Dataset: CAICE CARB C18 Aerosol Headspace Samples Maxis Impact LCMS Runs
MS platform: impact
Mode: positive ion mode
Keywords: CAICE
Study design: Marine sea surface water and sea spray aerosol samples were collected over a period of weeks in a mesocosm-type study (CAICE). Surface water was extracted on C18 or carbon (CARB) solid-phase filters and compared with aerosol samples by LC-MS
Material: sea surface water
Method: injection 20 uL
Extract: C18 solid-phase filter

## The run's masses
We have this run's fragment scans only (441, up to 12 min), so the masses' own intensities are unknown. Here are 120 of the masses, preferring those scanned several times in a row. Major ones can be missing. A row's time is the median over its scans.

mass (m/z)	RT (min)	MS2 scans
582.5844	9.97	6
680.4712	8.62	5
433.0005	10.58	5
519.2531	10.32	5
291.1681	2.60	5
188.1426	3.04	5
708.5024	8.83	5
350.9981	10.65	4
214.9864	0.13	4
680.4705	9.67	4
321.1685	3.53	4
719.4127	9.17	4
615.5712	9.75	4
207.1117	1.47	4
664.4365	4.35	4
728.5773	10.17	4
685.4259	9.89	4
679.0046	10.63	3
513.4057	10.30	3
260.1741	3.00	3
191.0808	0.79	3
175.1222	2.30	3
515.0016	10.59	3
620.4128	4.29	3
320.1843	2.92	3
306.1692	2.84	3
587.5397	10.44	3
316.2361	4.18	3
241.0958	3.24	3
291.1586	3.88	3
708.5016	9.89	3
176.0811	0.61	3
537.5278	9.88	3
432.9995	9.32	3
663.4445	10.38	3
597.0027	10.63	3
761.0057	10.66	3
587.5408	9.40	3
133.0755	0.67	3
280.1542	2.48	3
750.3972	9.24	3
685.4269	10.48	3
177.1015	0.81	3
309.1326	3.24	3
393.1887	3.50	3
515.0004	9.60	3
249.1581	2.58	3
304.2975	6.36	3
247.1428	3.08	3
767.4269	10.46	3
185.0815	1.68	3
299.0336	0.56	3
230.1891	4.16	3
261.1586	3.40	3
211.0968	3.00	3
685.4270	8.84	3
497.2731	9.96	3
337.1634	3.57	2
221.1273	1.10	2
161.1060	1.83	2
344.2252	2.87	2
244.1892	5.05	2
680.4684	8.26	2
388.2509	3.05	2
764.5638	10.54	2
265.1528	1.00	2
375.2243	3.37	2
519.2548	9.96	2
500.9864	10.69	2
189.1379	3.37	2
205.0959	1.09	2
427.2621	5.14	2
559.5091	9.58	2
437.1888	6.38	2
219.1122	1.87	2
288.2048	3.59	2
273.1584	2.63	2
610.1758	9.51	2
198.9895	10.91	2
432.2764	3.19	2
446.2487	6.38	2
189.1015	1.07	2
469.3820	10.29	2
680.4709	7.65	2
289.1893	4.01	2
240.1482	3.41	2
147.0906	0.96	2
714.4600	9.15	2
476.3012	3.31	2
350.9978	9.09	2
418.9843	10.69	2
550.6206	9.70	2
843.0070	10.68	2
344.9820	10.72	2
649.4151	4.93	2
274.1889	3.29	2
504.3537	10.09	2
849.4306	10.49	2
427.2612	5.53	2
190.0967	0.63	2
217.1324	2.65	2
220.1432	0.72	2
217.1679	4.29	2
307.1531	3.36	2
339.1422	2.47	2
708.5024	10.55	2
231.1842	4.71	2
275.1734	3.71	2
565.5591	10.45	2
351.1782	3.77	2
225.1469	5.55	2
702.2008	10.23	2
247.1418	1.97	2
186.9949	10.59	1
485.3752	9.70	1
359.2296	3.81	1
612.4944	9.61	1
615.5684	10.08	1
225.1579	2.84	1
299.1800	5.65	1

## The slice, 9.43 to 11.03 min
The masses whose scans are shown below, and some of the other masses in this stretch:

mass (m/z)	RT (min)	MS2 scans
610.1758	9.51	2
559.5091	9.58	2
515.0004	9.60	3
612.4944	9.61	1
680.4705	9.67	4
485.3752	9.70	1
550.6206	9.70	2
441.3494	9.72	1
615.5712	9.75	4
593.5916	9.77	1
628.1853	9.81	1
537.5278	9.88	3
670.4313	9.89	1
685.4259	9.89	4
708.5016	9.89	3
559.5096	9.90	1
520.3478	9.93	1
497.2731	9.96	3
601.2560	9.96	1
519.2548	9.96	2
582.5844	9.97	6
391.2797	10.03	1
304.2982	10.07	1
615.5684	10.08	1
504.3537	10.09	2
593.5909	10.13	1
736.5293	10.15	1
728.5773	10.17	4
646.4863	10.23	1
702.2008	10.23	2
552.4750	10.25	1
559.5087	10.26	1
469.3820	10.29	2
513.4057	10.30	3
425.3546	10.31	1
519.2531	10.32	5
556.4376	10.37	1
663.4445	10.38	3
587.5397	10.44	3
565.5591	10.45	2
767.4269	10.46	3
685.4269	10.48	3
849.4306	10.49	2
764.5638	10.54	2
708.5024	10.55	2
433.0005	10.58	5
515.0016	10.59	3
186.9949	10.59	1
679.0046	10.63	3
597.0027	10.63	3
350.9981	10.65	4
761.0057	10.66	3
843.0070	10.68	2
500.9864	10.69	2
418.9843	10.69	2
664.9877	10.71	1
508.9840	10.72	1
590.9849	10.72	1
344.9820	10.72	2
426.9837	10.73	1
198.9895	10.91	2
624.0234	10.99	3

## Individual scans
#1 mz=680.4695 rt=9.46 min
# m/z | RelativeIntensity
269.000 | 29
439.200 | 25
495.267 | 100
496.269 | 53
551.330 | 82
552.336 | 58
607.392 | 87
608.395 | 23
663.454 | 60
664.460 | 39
[M+NH4]+ of C42H63O4P, probably Tris(2,4-di-tert-butylphenyl)phosphate, CC(C)(C)c1ccc(OP(=O)(Oc2ccc(C(C)(C)C)cc2C(C)(C)C)Oc2ccc(C(C)(C)C)cc2C(C)(C)C)c(C(C)(C)C)c1. Confidence 0.72.
Peak formulas, by exact mass: 439.200 C26H32O4P+; 495.267 C30H40O4P+; 551.330 C34H48O4P+; 607.392 C38H56O4P+ (loss of C4H11N); 663.454 C42H64O4P+ (loss of NH3)
Structure candidates for C42H63O4P [M+NH4]+, most likely first: Tris(2,4-di-tert-butylphenyl)phosphate, CC(C)(C)c1ccc(OP(=O)(Oc2ccc(C(C)(C)C)cc2C(C)(C)C)Oc2ccc(C(C)(C)C)cc2C(C)(C)C)c(C(C)(C)C)c1: 0.72; not listed: 0.28

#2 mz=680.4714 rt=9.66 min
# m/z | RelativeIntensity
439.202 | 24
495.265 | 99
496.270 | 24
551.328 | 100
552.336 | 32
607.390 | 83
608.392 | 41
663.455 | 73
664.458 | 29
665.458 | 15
Ion formula probably C42H67NO4P+. Confidence 0.86. Likely class: Organic phosphoric acids and derivatives.
Peak formulas, by exact mass: 439.202 C26H32O4P+; 495.265 C30H40O4P+; 551.328 C34H48O4P+; 607.390 C38H56O4P+ (loss of C4H11N); 663.455 C42H64O4P+ (loss of NH3)

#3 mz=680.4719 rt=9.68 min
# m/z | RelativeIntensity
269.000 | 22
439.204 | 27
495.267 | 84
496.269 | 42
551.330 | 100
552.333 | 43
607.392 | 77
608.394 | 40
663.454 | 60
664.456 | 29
Ion formula probably C42H67NO4P+. Confidence 0.86. Likely class: Organic phosphoric acids and derivatives.
Peak formulas, by exact mass: 439.204 C26H32O4P+; 495.267 C30H40O4P+; 551.330 C34H48O4P+; 607.392 C38H56O4P+ (loss of C4H11N); 663.454 C42H64O4P+ (loss of NH3)

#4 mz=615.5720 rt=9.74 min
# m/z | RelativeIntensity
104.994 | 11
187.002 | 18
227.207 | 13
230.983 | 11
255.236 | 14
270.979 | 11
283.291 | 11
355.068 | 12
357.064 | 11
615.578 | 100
Ion formula probably C38H76N2NaO2+. This ion alone may not settle the call.

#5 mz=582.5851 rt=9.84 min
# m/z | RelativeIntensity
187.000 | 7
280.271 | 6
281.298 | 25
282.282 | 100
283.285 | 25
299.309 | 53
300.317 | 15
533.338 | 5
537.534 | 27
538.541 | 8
Tentatively N-[2-(hexadecanoylamino)ethyl]octadecanamide, CCCCCCCCCCCCCCCCCC(=O)NCCNC(=O)CCCCCCCCCCCCCCC or a related isomer (C36H72N2O2, [M+NH4]+). A better scan would help confirm this. Confidence 0.66.
Peak formulas, by exact mass: 281.298 C18H37N2+; 282.282 C18H36NO+; 299.309 C18H39N2O+; 537.534 C34H69N2O2+ (loss of C2H7N)

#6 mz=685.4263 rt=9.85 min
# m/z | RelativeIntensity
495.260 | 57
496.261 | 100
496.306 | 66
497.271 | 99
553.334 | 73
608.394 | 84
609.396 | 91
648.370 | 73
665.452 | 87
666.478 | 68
Ion formula probably C42H63NaO4P+. This ion alone may not settle the call.

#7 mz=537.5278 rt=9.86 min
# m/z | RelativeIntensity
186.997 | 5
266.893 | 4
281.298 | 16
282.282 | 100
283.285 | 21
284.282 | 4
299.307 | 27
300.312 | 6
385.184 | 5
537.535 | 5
Ion formula probably C34H69N2O2+. Confidence 0.70. Likely class: Fatty Acyls.
Peak formulas, by exact mass: 281.298 C18H37N2+; 282.282 C18H36NO+; 299.307 C18H39N2O+; 537.535 C34H69N2O2+ precursor
Structure candidates for C34H68N2O2 [M+H]+, most likely first: N-[2-(hexadecanoylamino)ethyl]hexadecanamide, CCCCCCCCCCCCCCCC(=O)NCCNC(=O)CCCCCCCCCCCCCCC: 0.51; not listed: 0.49

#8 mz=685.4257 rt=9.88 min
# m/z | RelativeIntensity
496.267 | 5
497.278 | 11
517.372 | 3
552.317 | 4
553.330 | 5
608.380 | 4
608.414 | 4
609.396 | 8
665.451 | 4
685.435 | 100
Ion formula probably C42H63NaO4P+. This ion alone may not settle the call.

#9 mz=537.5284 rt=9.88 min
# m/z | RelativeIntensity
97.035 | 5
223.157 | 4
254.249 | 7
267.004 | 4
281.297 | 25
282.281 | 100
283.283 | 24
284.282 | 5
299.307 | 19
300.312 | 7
Likely N-[2-(hexadecanoylamino)ethyl]hexadecanamide, CCCCCCCCCCCCCCCC(=O)NCCNC(=O)CCCCCCCCCCCCCCC or a close isomer (C34H68N2O2, [M+H]+). Confidence 0.70.
Peak formulas, by exact mass: 254.249 C16H32NO+; 281.297 C18H37N2+; 282.281 C18H36NO+; 299.307 C18H39N2O+

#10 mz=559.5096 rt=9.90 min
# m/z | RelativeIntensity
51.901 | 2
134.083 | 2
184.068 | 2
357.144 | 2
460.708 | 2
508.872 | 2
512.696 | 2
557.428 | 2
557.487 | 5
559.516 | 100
Elutes with scan 9, and together they fit one molecule, C34H68N2O2, as [M+H]+ there and [M+Na]+ here. So this ion is probably C34H68N2NaO2+.

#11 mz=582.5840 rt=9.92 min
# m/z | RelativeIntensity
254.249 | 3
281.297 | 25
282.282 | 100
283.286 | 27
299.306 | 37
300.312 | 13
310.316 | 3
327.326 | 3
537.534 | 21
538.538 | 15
Tentatively N-[2-(hexadecanoylamino)ethyl]octadecanamide, CCCCCCCCCCCCCCCCCC(=O)NCCNC(=O)CCCCCCCCCCCCCCC or a related isomer (C36H72N2O2, [M+NH4]+). Confidence 0.69.
Peak formulas, by exact mass: 281.297 C18H37N2+; 282.282 C18H36NO+; 299.306 C18H39N2O+; 537.534 C34H69N2O2+ (loss of C2H7N)

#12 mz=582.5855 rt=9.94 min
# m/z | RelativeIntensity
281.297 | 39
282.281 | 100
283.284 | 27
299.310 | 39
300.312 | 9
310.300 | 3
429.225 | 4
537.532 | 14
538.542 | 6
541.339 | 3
Tentatively N-[2-(hexadecanoylamino)ethyl]octadecanamide, CCCCCCCCCCCCCCCCCC(=O)NCCNC(=O)CCCCCCCCCCCCCCC or a related isomer (C36H72N2O2, [M+NH4]+). Confidence 0.69.
Peak formulas, by exact mass: 281.297 C18H37N2+; 282.281 C18H36NO+; 537.532 C34H69N2O2+ (loss of C2H7N)

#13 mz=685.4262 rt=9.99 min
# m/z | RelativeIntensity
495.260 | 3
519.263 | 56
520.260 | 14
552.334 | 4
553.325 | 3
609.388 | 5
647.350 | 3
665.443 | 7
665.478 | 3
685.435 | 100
Ion formula probably C42H63NaO4P+. This ion alone may not settle the call. Confidence 0.56.

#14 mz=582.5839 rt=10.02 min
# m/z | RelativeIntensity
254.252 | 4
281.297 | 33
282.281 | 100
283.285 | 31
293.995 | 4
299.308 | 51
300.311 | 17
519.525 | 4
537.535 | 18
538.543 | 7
Tentatively N-[2-(hexadecanoylamino)ethyl]octadecanamide, CCCCCCCCCCCCCCCCCC(=O)NCCNC(=O)CCCCCCCCCCCCCCC or a related isomer (C36H72N2O2, [M+NH4]+). Confidence 0.69.
Peak formulas, by exact mass: 281.297 C18H37N2+; 282.281 C18H36NO+; 299.308 C18H39N2O+; 537.535 C34H69N2O2+ (loss of C2H7N)

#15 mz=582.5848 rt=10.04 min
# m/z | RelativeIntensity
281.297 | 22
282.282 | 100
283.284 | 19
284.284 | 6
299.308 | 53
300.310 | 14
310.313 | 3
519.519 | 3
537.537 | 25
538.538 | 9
Likely N-[2-(hexadecanoylamino)ethyl]octadecanamide, CCCCCCCCCCCCCCCCCC(=O)NCCNC(=O)CCCCCCCCCCCCCCC or a close isomer (C36H72N2O2, [M+NH4]+). Confidence 0.72.
Peak formulas, by exact mass: 281.297 C18H37N2+; 282.282 C18H36NO+; 299.308 C18H39N2O+; 537.537 C34H69N2O2+ (loss of C2H7N)

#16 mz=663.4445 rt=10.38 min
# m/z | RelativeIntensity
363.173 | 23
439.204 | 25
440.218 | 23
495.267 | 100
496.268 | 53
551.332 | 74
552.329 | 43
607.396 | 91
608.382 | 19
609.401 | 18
Ion formula probably C42H64O4P+. A better scan would help confirm this.

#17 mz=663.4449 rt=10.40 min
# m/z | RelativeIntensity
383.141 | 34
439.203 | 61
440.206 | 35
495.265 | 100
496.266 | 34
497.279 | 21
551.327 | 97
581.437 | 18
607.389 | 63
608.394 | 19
Tentatively Tris(2,4-di-tert-butylphenyl)phosphate, CC(C)(C)c1ccc(OP(=O)(Oc2ccc(C(C)(C)C)cc2C(C)(C)C)Oc2ccc(C(C)(C)C)cc2C(C)(C)C)c(C(C)(C)C)c1 or a related isomer (C42H63O4P, [M+H]+). Confidence 0.57.
Peak formulas, by exact mass: 383.141 C22H24O4P+; 439.203 C26H32O4P+; 495.265 C30H40O4P+; 497.279 C30H42O4P+; 551.327 C34H48O4P+; 607.389 C38H56O4P+ (loss of C4H8)
Structure candidates for C42H63O4P [M+H]+, most likely first: Tris(2,4-di-tert-butylphenyl)phosphate, CC(C)(C)c1ccc(OP(=O)(Oc2ccc(C(C)(C)C)cc2C(C)(C)C)Oc2ccc(C(C)(C)C)cc2C(C)(C)C)c(C(C)(C)C)c1: 0.43; not listed: 0.57

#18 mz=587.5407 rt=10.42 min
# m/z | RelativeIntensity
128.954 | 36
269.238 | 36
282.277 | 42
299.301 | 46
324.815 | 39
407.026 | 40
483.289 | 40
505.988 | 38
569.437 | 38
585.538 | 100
Ion formula probably C36H72N2NaO2+. This ion alone may not settle the call.

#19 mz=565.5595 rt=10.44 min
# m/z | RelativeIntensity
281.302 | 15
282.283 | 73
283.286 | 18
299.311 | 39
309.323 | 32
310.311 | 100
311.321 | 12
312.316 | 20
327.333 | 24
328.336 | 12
Ion formula C36H73N2O2+; adduct and structure open. A better scan would help confirm this.

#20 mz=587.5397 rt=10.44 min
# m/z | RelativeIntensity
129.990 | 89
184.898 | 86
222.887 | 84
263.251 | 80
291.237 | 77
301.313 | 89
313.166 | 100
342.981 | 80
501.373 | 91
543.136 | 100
Ion formula probably C36H72N2NaO2+. This ion alone may not settle the call.

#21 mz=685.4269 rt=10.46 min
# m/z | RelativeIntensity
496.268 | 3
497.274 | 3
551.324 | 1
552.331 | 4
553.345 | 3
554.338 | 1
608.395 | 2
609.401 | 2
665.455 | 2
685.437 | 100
[M+Na]+ of C42H63O4P, probably Tris(2,4-di-tert-butylphenyl)phosphate, CC(C)(C)c1ccc(OP(=O)(Oc2ccc(C(C)(C)C)cc2C(C)(C)C)Oc2ccc(C(C)(C)C)cc2C(C)(C)C)c(C(C)(C)C)c1. This ion alone may not settle the call. Confidence 0.73.
Peak formulas, by exact mass: 497.274 C28H43NaO4P+; 685.437 C42H63NaO4P+ precursor

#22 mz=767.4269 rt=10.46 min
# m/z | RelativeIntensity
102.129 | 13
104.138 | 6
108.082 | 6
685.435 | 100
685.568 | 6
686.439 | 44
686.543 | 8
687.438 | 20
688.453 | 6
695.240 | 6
Fragments with one fitting formula: 108.082 C7H10N+, 102.129 C6H16N+. Formula: undetermined. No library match.

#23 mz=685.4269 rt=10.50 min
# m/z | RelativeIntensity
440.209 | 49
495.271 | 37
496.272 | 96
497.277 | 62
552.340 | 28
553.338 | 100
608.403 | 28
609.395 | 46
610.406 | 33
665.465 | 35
Tentatively Tris(2,4-di-tert-butylphenyl)phosphate, CC(C)(C)c1ccc(OP(=O)(Oc2ccc(C(C)(C)C)cc2C(C)(C)C)Oc2ccc(C(C)(C)C)cc2C(C)(C)C)c(C(C)(C)C)c1 (C42H63O4P, [M+Na]+). This ion alone may not settle the call. Confidence 0.63.
Peak formulas, by exact mass: 495.271 C30H40O4P+

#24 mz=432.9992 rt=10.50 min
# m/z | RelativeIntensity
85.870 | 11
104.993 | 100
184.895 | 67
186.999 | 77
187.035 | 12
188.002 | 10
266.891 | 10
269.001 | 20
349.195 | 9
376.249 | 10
Likely salt cluster ion: C10H15O10Na6+. A better scan would help confirm this. Confidence 0.78.

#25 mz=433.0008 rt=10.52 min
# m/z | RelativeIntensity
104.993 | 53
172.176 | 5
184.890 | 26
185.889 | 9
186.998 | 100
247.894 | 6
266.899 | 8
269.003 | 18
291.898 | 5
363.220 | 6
Likely salt cluster ion: C10H15O10Na6+. A better scan would help confirm this. Confidence 0.83.

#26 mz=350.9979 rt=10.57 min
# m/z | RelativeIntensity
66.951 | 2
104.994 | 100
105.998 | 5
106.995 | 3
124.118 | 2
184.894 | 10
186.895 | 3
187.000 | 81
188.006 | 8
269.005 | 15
Likely salt cluster ion: C8H12O8Na5+. A better scan would help confirm this. Confidence 0.95.

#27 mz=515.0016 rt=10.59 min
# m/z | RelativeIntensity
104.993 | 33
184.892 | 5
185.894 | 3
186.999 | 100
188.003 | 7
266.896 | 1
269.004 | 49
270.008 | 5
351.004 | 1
Likely salt cluster ion: C12H18O12Na7+. Confidence 0.65.

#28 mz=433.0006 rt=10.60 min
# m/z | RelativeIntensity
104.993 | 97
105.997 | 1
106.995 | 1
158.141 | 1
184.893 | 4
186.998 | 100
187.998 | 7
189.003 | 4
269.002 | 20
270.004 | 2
Likely salt cluster ion: C10H15O10Na6+. Confidence 0.68.

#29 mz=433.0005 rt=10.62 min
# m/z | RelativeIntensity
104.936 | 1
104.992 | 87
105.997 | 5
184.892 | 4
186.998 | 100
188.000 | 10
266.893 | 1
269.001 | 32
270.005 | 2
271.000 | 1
Likely salt cluster ion: C10H15O10Na6+. Confidence 0.68.

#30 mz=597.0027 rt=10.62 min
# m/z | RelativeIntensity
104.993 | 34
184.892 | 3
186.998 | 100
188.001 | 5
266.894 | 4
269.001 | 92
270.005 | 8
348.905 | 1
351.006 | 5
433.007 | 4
Likely salt cluster ion: C14H21O14Na8+. A better scan would help confirm this. Confidence 0.84.

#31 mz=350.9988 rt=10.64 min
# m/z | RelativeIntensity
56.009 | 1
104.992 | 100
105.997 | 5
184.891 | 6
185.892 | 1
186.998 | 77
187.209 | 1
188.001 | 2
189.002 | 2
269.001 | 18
Likely salt cluster ion: C8H12O8Na5+. Confidence 0.97.

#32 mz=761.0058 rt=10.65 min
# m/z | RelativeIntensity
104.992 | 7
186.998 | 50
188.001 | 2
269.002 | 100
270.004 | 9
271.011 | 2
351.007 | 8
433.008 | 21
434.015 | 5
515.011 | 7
Likely salt cluster ion: C18H27O18Na10+. Confidence 0.63.

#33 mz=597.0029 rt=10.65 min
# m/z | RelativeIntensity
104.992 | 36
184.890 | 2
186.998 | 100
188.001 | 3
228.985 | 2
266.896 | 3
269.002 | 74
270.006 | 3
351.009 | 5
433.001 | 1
Likely salt cluster ion: C14H21O14Na8+. A better scan would help confirm this. Confidence 0.84.

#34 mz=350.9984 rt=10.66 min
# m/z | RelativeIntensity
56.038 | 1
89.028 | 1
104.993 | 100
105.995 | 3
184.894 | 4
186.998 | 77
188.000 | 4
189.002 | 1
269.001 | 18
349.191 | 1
Likely salt cluster ion: C8H12O8Na5+. Confidence 0.97.

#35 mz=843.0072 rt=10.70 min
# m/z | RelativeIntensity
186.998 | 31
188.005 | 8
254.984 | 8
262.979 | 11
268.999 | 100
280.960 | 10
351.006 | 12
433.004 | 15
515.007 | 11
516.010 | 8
Likely salt cluster ion: C20H30O20Na11+. A better scan would help confirm this. Confidence 0.57.

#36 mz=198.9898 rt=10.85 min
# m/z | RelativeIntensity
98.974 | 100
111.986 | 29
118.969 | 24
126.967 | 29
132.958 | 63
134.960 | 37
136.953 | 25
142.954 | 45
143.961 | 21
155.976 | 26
Candidate ion formulas, none certain: C7H4ClN2O3+, score 0.08. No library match.

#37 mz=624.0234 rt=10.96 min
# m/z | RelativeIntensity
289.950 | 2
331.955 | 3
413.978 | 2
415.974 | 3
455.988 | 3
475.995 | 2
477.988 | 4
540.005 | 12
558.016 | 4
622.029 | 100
Likely inorganic or metal-containing ion. A better scan would help confirm this. Confidence 0.68.

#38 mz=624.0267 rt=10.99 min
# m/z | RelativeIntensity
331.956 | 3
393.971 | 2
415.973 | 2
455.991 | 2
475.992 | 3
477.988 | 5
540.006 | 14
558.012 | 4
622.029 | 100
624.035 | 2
Likely inorganic or metal-containing ion. A better scan would help confirm this. Confidence 0.52.

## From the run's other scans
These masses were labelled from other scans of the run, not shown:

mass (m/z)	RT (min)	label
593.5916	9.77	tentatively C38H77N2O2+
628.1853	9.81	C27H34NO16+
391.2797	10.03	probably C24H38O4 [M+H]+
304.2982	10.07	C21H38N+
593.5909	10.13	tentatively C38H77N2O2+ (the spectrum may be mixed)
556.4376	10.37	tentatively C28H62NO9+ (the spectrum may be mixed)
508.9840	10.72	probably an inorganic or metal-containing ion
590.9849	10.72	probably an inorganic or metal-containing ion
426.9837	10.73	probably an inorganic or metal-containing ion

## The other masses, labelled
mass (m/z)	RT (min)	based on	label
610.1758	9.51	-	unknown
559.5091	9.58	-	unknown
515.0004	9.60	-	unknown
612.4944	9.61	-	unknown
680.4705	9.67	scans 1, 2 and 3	likely Tris(2,4-di-tert-butylphenyl)phosphate, C42H63O4P [M+NH4]+, usually a lab contaminant
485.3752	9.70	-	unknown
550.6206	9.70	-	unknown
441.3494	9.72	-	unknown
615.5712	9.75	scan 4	tentatively C38H76N2NaO2+
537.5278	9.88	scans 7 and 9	likely N-[2-(hexadecanoylamino)ethyl]hexadecanamide or an isomer, C34H68N2O2 [M+H]+, usually a lab contaminant
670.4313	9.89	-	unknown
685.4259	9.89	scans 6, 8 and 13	tentatively C42H63NaO4P+
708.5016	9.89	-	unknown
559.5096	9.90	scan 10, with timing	probably [M+Na]+ of the molecule that gives 537.5278 (likely N-[2-(hexadecanoylamino)ethyl]hexadecanamide or an isomer), usually a lab contaminant
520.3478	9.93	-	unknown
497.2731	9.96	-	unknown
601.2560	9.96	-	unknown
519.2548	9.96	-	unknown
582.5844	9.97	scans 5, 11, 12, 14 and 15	likely N-[2-(hexadecanoylamino)ethyl]octadecanamide or an isomer, C36H72N2O2 [M+NH4]+, usually a lab contaminant
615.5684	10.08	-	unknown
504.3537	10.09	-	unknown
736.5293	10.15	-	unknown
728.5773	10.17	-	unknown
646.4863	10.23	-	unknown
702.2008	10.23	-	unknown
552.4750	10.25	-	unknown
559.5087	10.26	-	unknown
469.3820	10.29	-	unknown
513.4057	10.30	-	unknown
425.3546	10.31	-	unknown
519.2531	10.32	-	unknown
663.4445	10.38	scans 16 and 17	tentatively Tris(2,4-di-tert-butylphenyl)phosphate or an isomer, C42H63O4P [M+H]+, usually a lab contaminant
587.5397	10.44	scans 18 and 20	tentatively C36H72N2NaO2+
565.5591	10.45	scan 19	probably C36H73N2O2+
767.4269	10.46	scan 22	unknown
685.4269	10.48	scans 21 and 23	likely Tris(2,4-di-tert-butylphenyl)phosphate, C42H63O4P [M+Na]+, usually a lab contaminant
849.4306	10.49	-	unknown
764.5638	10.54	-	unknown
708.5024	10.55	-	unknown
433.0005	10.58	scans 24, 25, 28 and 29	probably a salt cluster ion
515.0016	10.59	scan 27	probably a salt cluster ion
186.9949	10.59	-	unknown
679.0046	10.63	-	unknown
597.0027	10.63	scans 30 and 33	probably a salt cluster ion
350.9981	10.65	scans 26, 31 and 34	probably a salt cluster ion
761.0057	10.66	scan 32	probably a salt cluster ion
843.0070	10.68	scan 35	probably a salt cluster ion
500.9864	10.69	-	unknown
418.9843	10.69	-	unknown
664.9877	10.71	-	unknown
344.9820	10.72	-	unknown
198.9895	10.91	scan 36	unknown
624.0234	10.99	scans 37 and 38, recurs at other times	probably an inorganic or metal-containing ion (perhaps background, or a peak's tail)

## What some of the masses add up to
- At 9.88 min, 2 masses probably come from one molecule, likely N-[2-(hexadecanoylamino)ethyl]hexadecanamide or an isomer (C34H68N2O2), usually a lab contaminant: 537.5278 [M+H]+ and 559.5096 [M+Na]+.